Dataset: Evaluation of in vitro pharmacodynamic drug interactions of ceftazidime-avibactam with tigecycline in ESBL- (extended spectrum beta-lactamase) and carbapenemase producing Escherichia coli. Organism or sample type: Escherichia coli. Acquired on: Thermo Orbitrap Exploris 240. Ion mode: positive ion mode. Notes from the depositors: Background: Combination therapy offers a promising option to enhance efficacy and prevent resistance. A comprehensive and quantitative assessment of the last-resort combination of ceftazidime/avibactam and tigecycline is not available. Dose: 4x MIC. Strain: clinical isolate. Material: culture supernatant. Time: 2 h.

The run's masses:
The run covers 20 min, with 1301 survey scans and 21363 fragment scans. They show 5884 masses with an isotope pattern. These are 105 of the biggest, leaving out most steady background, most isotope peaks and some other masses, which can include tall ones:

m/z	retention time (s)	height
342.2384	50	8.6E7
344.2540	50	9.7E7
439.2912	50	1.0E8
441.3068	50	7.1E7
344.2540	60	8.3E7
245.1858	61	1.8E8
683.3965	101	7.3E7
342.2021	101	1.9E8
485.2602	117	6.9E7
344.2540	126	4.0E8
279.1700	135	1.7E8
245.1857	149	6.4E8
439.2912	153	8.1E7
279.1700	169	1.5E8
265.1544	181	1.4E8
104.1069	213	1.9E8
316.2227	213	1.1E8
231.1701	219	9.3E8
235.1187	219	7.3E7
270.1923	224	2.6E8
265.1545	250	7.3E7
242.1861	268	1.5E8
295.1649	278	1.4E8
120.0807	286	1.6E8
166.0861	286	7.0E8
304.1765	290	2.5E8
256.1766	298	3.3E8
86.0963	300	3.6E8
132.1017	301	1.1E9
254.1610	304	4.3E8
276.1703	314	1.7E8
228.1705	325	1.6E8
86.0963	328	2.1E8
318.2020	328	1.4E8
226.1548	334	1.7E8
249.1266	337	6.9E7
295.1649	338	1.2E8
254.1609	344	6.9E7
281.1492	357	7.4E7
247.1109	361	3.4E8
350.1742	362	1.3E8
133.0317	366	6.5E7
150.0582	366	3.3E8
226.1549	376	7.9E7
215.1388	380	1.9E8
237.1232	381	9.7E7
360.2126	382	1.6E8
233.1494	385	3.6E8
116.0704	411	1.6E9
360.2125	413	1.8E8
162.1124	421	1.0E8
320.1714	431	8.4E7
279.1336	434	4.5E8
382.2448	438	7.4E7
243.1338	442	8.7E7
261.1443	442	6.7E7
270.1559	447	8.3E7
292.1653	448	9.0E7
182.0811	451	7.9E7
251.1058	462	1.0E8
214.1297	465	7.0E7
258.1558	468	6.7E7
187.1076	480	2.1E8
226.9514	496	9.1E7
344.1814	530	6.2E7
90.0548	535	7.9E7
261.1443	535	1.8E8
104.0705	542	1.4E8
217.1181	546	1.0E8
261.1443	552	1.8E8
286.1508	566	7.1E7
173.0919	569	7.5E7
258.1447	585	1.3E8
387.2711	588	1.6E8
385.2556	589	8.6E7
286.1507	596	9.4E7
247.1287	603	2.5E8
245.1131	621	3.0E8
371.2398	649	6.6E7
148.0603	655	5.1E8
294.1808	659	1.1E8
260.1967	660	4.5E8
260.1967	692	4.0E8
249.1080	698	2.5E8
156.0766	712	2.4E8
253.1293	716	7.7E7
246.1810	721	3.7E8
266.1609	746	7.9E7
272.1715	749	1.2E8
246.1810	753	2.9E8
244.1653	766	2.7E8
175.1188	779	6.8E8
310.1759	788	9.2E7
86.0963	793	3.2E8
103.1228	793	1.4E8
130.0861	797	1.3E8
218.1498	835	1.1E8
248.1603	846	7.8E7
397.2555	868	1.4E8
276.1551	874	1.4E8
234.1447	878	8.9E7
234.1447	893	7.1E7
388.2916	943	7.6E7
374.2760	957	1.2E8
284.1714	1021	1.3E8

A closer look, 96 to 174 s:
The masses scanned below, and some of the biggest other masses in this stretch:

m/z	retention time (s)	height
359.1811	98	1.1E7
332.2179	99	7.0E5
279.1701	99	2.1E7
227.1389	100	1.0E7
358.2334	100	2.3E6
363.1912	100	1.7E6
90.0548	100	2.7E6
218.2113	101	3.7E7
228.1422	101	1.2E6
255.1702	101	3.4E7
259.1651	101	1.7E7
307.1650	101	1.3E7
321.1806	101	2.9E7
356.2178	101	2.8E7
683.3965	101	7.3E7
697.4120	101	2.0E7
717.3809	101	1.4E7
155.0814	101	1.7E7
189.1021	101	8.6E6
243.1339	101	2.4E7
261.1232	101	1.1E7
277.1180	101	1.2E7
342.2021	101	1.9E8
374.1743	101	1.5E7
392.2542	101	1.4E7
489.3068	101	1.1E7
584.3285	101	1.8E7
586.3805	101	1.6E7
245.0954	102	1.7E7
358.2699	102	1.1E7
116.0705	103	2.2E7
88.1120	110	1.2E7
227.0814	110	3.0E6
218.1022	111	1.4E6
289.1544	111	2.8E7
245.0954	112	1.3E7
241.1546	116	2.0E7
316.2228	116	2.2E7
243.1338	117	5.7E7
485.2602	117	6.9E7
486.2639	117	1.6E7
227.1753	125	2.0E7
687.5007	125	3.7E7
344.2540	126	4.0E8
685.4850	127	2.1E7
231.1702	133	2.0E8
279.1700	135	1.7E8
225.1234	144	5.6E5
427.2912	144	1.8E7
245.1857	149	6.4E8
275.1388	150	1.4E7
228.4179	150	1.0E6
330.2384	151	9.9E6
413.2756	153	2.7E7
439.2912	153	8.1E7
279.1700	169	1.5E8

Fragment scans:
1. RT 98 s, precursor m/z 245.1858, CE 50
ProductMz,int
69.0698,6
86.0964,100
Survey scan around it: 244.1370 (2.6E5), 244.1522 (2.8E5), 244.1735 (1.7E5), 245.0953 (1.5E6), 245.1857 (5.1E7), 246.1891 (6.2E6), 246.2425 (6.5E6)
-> Assigned product ions: 86.0964 C5H12N+, 69.0698 C5H9+. Ion C12H25N2O3+, likely [M+H]+ of C12H24N2O3; structure open.
Possible structures for C12H24N2O3 [M+H]+ (probability):
Isoleucylisoleucine, CCC(C)C(N)C(=O)NC(C(=O)O)C(C)CC, p=0.06
Leucylleucine, CC(C)CC(N)C(=O)NC(CC(C)C)C(=O)O, p=0.05
H-Leu-Ile-OH, CCC(C)C(NC(=O)C(N)CC(C)C)C(=O)O, p=0.05
H-Ile-Leu-OH, CCC(C)C(N)C(=O)NC(CC(C)C)C(=O)O, p=0.04
none of these, p=0.80

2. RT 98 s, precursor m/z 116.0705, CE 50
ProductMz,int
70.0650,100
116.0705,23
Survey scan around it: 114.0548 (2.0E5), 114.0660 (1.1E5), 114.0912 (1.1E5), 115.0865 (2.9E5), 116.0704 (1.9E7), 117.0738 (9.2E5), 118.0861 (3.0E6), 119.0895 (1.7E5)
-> Precursor loses CH2O2 to 70.0650. Ion C5H10NO2+, likely [M+H]+ of C5H9NO2; structure open. Likely class: Carboxylic acids and derivatives. This scan alone may not settle the call.
Possible structures for C5H9NO2 [M+H]+ (probability):
Proline, O=C(O)C1CCCN1, p=0.33
none of these, p=0.67

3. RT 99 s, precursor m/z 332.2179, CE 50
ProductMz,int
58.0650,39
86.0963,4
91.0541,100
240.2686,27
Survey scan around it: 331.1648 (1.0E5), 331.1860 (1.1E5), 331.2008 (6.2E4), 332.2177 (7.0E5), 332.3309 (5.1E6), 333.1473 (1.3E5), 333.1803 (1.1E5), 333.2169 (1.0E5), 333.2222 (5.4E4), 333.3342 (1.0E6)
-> Ion C15H30N3O5+, likely [M+H]+ of C15H29N3O5; structure open. This scan alone may not settle the call. The spectrum may be mixed.
Possible structures for C15H29N3O5 [M+H]+ (probability):
Ile-Thr-Val, CCC(C)C(N)C(=O)NC(C(=O)NC(C(=O)O)C(C)C)C(C)O, p=0.45
Leu-Thr-Val, CC(C)CC(N)C(=O)NC(C(=O)NC(C(=O)O)C(C)C)C(C)O, p=0.07
none of these, p=0.48

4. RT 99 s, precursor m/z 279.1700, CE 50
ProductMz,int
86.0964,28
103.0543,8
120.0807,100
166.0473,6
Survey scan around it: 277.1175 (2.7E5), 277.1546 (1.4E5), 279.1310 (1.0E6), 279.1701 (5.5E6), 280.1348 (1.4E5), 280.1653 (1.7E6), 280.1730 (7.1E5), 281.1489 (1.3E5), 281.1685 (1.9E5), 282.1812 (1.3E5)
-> Assigned ions: 120.0807 C8H10N+, 103.0543 C8H7+, 86.0964 C5H12N+. [M+H]+ of C15H22N2O3; a weak lead is H-Phe-Leu-OH, CC(C)CC(NC(=O)C(N)Cc1ccccc1)C(=O)O or something close to it. Likely class: Carboxylic acids and derivatives.

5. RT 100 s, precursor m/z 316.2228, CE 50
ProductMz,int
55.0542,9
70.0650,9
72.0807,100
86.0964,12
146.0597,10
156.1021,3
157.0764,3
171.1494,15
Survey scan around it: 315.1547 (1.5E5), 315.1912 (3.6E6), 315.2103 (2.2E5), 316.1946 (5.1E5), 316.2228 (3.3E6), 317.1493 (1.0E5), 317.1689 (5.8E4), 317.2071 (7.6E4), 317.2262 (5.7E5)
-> Fragments: 171.1494 C9H19N2O+, 72.0807 C4H10N+. Likely CC(C)C(N)C(=O)NC(C(=O)NC(C(=O)O)C(C)C)C(C)C or a close isomer (C15H29N3O4, [M+H]+). Likely class: Polypeptides.

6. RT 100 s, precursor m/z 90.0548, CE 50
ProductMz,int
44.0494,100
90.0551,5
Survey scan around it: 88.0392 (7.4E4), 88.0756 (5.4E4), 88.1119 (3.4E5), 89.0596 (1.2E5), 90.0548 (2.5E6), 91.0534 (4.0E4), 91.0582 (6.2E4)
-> Precursor loses CH2O2 to 44.0494. [M+H]+ of C3H7NO2; best candidate, uncertain: Alanine, CC(N)C(=O)O.
Possible structures for C3H7NO2 [M+H]+ (probability):
Alanine, CC(N)C(=O)O, p=0.51
Sarcosine, CNCC(=O)O, p=0.13
none of these, p=0.36

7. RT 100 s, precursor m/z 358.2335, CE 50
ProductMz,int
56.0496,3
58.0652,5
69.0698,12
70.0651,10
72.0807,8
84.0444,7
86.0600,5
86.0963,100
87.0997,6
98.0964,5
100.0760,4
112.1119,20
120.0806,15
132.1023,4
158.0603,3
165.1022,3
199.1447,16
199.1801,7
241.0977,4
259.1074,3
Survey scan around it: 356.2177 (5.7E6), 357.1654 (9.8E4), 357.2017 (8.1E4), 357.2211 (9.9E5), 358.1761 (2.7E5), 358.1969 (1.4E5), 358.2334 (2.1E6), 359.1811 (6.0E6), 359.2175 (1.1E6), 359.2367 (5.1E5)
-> Assigned product ions: 199.1447 C10H19N2O2+, 120.0806 C8H10N+, 112.1119 C7H14N+, 86.0963 C5H12N+. Ion C17H32N3O5+, likely [M+H]+ of C17H31N3O5; structure open.

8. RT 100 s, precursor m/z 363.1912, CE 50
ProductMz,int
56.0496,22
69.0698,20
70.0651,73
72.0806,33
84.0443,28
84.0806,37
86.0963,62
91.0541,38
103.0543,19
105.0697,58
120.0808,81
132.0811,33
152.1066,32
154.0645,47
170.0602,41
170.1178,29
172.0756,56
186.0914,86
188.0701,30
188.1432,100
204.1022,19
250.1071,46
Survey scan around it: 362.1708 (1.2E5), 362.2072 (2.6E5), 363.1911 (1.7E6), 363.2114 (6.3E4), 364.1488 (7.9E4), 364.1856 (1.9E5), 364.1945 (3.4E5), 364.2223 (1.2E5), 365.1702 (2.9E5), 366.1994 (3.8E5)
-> Best ion formula, uncertain: C19H27N2O5+.

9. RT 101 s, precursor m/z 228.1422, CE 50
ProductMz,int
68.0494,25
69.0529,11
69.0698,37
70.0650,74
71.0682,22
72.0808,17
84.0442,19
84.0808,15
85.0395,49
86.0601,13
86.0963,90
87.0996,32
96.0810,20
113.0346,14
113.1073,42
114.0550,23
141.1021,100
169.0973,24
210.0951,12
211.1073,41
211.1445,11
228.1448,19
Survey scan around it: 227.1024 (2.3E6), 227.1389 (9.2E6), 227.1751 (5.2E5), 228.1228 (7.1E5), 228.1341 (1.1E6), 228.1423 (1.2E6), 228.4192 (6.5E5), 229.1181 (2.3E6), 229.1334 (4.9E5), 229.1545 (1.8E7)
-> Ion C11H19N2O3+, likely [M+H]+ of C11H18N2O3; structure open. Likely class: Carboxylic acids and derivatives. The selected precursor is its M+1 isotope peak. The spectrum may be mixed.

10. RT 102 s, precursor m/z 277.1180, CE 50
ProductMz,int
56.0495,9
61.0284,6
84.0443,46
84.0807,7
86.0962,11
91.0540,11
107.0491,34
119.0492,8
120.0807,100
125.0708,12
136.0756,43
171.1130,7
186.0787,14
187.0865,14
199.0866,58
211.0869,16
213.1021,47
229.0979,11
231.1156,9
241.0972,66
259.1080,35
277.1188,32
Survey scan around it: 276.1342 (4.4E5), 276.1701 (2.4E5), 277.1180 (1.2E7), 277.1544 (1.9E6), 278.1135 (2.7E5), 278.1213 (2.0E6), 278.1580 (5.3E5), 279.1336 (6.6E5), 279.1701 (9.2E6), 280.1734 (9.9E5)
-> Fragments: 241.0972 C14H13N2O2+, 213.1021 C13H13N2O+, 199.0866 C12H11N2O+, 120.0807 C8H10N+. Composition C14H17N2O4+; not identified further.

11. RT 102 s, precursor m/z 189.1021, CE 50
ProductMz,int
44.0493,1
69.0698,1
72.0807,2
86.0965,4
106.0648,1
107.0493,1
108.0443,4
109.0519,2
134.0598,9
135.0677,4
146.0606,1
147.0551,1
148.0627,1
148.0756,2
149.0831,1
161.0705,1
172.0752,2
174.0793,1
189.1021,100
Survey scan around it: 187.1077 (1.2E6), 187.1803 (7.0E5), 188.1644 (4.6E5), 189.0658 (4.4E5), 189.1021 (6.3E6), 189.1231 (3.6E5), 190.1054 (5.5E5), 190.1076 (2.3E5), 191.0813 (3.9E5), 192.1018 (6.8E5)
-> Assigned product ions: 172.0752 C11H10NO+, 148.0756 C9H10NO+, 134.0598 C8H8NO+, 108.0443 C6H6NO+, 106.0648 C7H8N+, 44.0493 C2H6N+. Composition C11H13N2O+; not identified further.

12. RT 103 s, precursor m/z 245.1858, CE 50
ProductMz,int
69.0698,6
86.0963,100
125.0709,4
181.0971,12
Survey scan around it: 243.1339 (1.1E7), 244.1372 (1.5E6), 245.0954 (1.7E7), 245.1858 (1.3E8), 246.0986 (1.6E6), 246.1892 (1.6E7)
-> Assigned product ions: 86.0963 C5H12N+, 69.0698 C5H9+. [M+H]+ of C12H24N2O3; a weak lead is H-Leu-Ile-OH, CCC(C)C(NC(=O)C(N)CC(C)C)C(=O)O or something close to it. Likely class: Carboxylic acids and derivatives.

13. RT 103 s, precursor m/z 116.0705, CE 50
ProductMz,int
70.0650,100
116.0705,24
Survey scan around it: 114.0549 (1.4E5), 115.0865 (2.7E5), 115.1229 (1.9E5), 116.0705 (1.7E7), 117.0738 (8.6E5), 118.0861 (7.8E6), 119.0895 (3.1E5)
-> Precursor loses CH2O2 to 70.0650. Ion C5H10NO2+, likely [M+H]+ of C5H9NO2; structure open. Likely class: Carboxylic acids and derivatives. This scan alone may not settle the call.
Possible structures for C5H9NO2 [M+H]+ (probability):
Proline, O=C(O)C1CCCN1, p=0.33
none of these, p=0.67

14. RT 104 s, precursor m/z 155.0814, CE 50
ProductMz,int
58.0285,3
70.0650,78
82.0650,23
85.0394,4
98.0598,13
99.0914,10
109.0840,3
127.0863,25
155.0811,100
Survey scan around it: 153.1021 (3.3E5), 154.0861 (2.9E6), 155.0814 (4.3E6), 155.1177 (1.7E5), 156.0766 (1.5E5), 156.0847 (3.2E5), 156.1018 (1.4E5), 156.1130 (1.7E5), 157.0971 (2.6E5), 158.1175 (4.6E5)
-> Peaks explained: 127.0863 C6H11N2O+, 98.0598 C5H8NO+, 82.0650 C5H8N+, 70.0650 C4H8N+. [M+H]+ of C7H10N2O2: Cyclo-prolylglycine, O=C1NCC(=O)N2CCCC12, or an isomer much like it. Likely class: Carboxylic acids and derivatives.

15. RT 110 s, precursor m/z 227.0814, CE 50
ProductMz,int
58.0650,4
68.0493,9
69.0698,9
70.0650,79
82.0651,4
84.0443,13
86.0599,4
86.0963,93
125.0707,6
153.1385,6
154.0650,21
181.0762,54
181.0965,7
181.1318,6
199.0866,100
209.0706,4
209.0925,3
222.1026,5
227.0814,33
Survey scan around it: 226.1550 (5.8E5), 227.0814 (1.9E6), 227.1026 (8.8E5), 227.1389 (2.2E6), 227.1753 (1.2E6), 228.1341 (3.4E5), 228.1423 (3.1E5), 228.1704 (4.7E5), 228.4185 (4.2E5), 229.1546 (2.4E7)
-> Peaks explained: 199.0866 C12H11N2O+, 181.0762 C12H9N2+, 154.0650 C11H8N+, 84.0443 C4H6NO+, 68.0493 C4H6N+. Ion C13H11N2O2+, likely [M+H]+ of C13H10N2O2; structure open.

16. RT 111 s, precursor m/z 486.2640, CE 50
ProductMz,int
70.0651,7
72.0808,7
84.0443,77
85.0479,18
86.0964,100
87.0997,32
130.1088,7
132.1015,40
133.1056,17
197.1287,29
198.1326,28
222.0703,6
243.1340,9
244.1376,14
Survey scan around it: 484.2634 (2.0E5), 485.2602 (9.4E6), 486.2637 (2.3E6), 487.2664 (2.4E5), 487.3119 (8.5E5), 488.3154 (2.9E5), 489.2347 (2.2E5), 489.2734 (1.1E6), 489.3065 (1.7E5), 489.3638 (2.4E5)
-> Composition C22H37N4O8+; not identified further. The selected precursor is its M+1 isotope peak.

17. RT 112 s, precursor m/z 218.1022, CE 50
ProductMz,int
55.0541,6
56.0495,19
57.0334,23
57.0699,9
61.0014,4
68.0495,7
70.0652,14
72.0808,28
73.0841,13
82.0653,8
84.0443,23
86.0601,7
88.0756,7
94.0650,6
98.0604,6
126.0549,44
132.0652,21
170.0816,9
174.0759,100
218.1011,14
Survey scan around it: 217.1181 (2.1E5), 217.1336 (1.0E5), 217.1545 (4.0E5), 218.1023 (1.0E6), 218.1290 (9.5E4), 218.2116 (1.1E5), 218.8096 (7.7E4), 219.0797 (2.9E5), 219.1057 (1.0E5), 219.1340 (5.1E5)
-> Fragments: 174.0759 C7H12NO4+, 126.0549 C6H8NO2+, 72.0808 C4H10N+, 57.0334 C3H5O+. Composition C9H16NO5+; not identified further.

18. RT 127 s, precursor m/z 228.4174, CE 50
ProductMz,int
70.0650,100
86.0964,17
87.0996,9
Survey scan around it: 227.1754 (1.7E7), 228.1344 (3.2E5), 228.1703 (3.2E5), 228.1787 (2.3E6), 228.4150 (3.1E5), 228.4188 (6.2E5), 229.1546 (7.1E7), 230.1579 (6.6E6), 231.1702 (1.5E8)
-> Unknown. The spectrum may be mixed.

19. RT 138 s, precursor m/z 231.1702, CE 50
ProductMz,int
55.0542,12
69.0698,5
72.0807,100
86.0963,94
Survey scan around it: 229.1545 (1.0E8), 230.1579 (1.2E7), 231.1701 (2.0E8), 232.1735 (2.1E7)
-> Peaks explained: 86.0963 C5H12N+, 72.0807 C4H10N+, 69.0698 C5H9+, 55.0542 C4H7+. [M+H]+ of C11H22N2O3; a weak lead is ValylIsoleucine, CCC(C)C(NC(=O)C(N)C(C)C)C(=O)O or something close to it. Likely class: Carboxylic acids and derivatives.

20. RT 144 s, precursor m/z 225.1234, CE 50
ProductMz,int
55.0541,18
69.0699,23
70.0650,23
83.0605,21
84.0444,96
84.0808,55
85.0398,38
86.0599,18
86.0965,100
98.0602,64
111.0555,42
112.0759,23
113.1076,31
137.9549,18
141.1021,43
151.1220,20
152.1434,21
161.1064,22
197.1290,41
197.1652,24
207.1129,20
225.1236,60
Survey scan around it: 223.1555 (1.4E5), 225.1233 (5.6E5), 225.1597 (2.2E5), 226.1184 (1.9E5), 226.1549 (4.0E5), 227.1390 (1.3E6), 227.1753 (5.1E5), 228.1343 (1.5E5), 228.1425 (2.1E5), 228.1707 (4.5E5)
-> Precursor loses H2O to 207.1129, CO to 197.1290, CH2O2 + H2O to 161.1064, C2H2O3 to 151.1220. Assigned ions: 141.1021 C7H13N2O+, 111.0555 C5H7N2O+, 98.0602 C5H8NO+, 86.0965 C5H12N+, 84.0808 C5H10N+, 84.0444 C4H6NO+. Best ion formula, uncertain: C11H17N2O3+.

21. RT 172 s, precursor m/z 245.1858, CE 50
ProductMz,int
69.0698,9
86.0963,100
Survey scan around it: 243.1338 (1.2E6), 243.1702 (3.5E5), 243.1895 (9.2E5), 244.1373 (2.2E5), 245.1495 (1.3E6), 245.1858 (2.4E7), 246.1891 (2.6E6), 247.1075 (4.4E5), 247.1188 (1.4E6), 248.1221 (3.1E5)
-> Assigned product ions: 86.0963 C5H12N+, 69.0698 C5H9+. Ion C12H25N2O3+, likely [M+H]+ of C12H24N2O3; structure open. Likely class: Carboxylic acids and derivatives.
Possible structures for C12H24N2O3 [M+H]+ (probability):
Isoleucylisoleucine, CCC(C)C(N)C(=O)NC(C(=O)O)C(C)CC, p=0.06
Leucylleucine, CC(C)CC(N)C(=O)NC(CC(C)C)C(=O)O, p=0.05
H-Leu-Ile-OH, CCC(C)C(NC(=O)C(N)CC(C)C)C(=O)O, p=0.05
H-Ile-Leu-OH, CCC(C)C(N)C(=O)NC(CC(C)C)C(=O)O, p=0.04
none of these, p=0.80

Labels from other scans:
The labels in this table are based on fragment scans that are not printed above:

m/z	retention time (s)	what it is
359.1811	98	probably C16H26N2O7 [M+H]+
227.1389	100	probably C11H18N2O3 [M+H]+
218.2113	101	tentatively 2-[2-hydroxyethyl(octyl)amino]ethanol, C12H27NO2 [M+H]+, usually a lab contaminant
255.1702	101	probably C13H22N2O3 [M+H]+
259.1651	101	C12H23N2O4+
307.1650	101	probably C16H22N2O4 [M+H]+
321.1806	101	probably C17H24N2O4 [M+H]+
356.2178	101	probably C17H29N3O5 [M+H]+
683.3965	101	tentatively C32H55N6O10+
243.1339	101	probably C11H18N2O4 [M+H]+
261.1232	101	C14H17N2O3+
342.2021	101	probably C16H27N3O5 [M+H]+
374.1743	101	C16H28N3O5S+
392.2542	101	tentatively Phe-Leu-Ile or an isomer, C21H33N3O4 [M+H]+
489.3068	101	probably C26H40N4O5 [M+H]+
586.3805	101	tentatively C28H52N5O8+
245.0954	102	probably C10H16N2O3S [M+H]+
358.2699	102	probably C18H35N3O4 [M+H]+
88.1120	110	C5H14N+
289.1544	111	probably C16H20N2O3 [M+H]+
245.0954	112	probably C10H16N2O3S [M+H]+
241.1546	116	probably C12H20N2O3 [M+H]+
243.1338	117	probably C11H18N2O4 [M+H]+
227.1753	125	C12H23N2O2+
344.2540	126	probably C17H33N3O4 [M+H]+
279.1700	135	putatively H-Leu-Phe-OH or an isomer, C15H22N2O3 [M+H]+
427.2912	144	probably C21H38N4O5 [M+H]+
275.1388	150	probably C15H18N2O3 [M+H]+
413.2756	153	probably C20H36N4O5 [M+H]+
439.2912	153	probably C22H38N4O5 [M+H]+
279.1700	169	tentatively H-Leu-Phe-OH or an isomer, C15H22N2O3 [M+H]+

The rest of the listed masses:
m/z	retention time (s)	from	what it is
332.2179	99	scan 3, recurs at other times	probably C15H29N3O5 [M+H]+ (the spectrum may be mixed) (perhaps background, or a peak's tail)
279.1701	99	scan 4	tentatively H-Phe-Leu-OH or an isomer, C15H22N2O3 [M+H]+
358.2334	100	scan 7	probably C17H31N3O5 [M+H]+
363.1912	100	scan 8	tentatively C19H27N2O5+
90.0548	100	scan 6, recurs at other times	tentatively Alanine, C3H7NO2 [M+H]+ (perhaps background, or a peak's tail)
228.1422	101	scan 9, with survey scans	probably an isotope peak of 227.1389
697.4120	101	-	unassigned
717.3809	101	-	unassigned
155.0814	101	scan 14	Cyclo-prolylglycine or an isomer, C7H10N2O2 [M+H]+
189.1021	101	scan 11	C11H13N2O+
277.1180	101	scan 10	C14H17N2O4+
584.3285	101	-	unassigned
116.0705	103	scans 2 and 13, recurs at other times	probably C5H9NO2 [M+H]+ (perhaps background, or a peak's tail)
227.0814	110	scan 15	probably C13H10N2O2 [M+H]+
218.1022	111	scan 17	C9H16NO5+
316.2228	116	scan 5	likely CC(C)C(N)C(=O)NC(C(=O)NC(C(=O)O)C(C)C)C(C)C or an isomer, C15H29N3O4 [M+H]+
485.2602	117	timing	probably [2M+H]+ of the molecule that gives 243.1338 (C11H18N2O4)
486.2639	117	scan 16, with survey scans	probably an isotope peak of 485.2602
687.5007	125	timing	probably [2M+H]+ of the molecule that gives 344.2540 (C17H33N3O4)
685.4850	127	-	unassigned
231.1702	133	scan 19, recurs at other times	tentatively ValylIsoleucine or an isomer, C11H22N2O3 [M+H]+ (perhaps background, or a peak's tail)
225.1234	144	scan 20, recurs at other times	tentatively C11H17N2O3+ (perhaps background, or a peak's tail)
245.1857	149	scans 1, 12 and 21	tentatively H-Leu-Ile-OH or an isomer, C12H24N2O3 [M+H]+
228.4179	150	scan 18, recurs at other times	unassigned (perhaps background, or a peak's tail)
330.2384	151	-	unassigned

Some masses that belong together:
- At 117 s, 2 masses probably come from one molecule, C11H18N2O4: 243.1338 [M+H]+ and 485.2602 [2M+H]+.
- At 126 s, 2 masses probably come from one molecule, C17H33N3O4: 344.2540 [M+H]+ and 687.5007 [2M+H]+.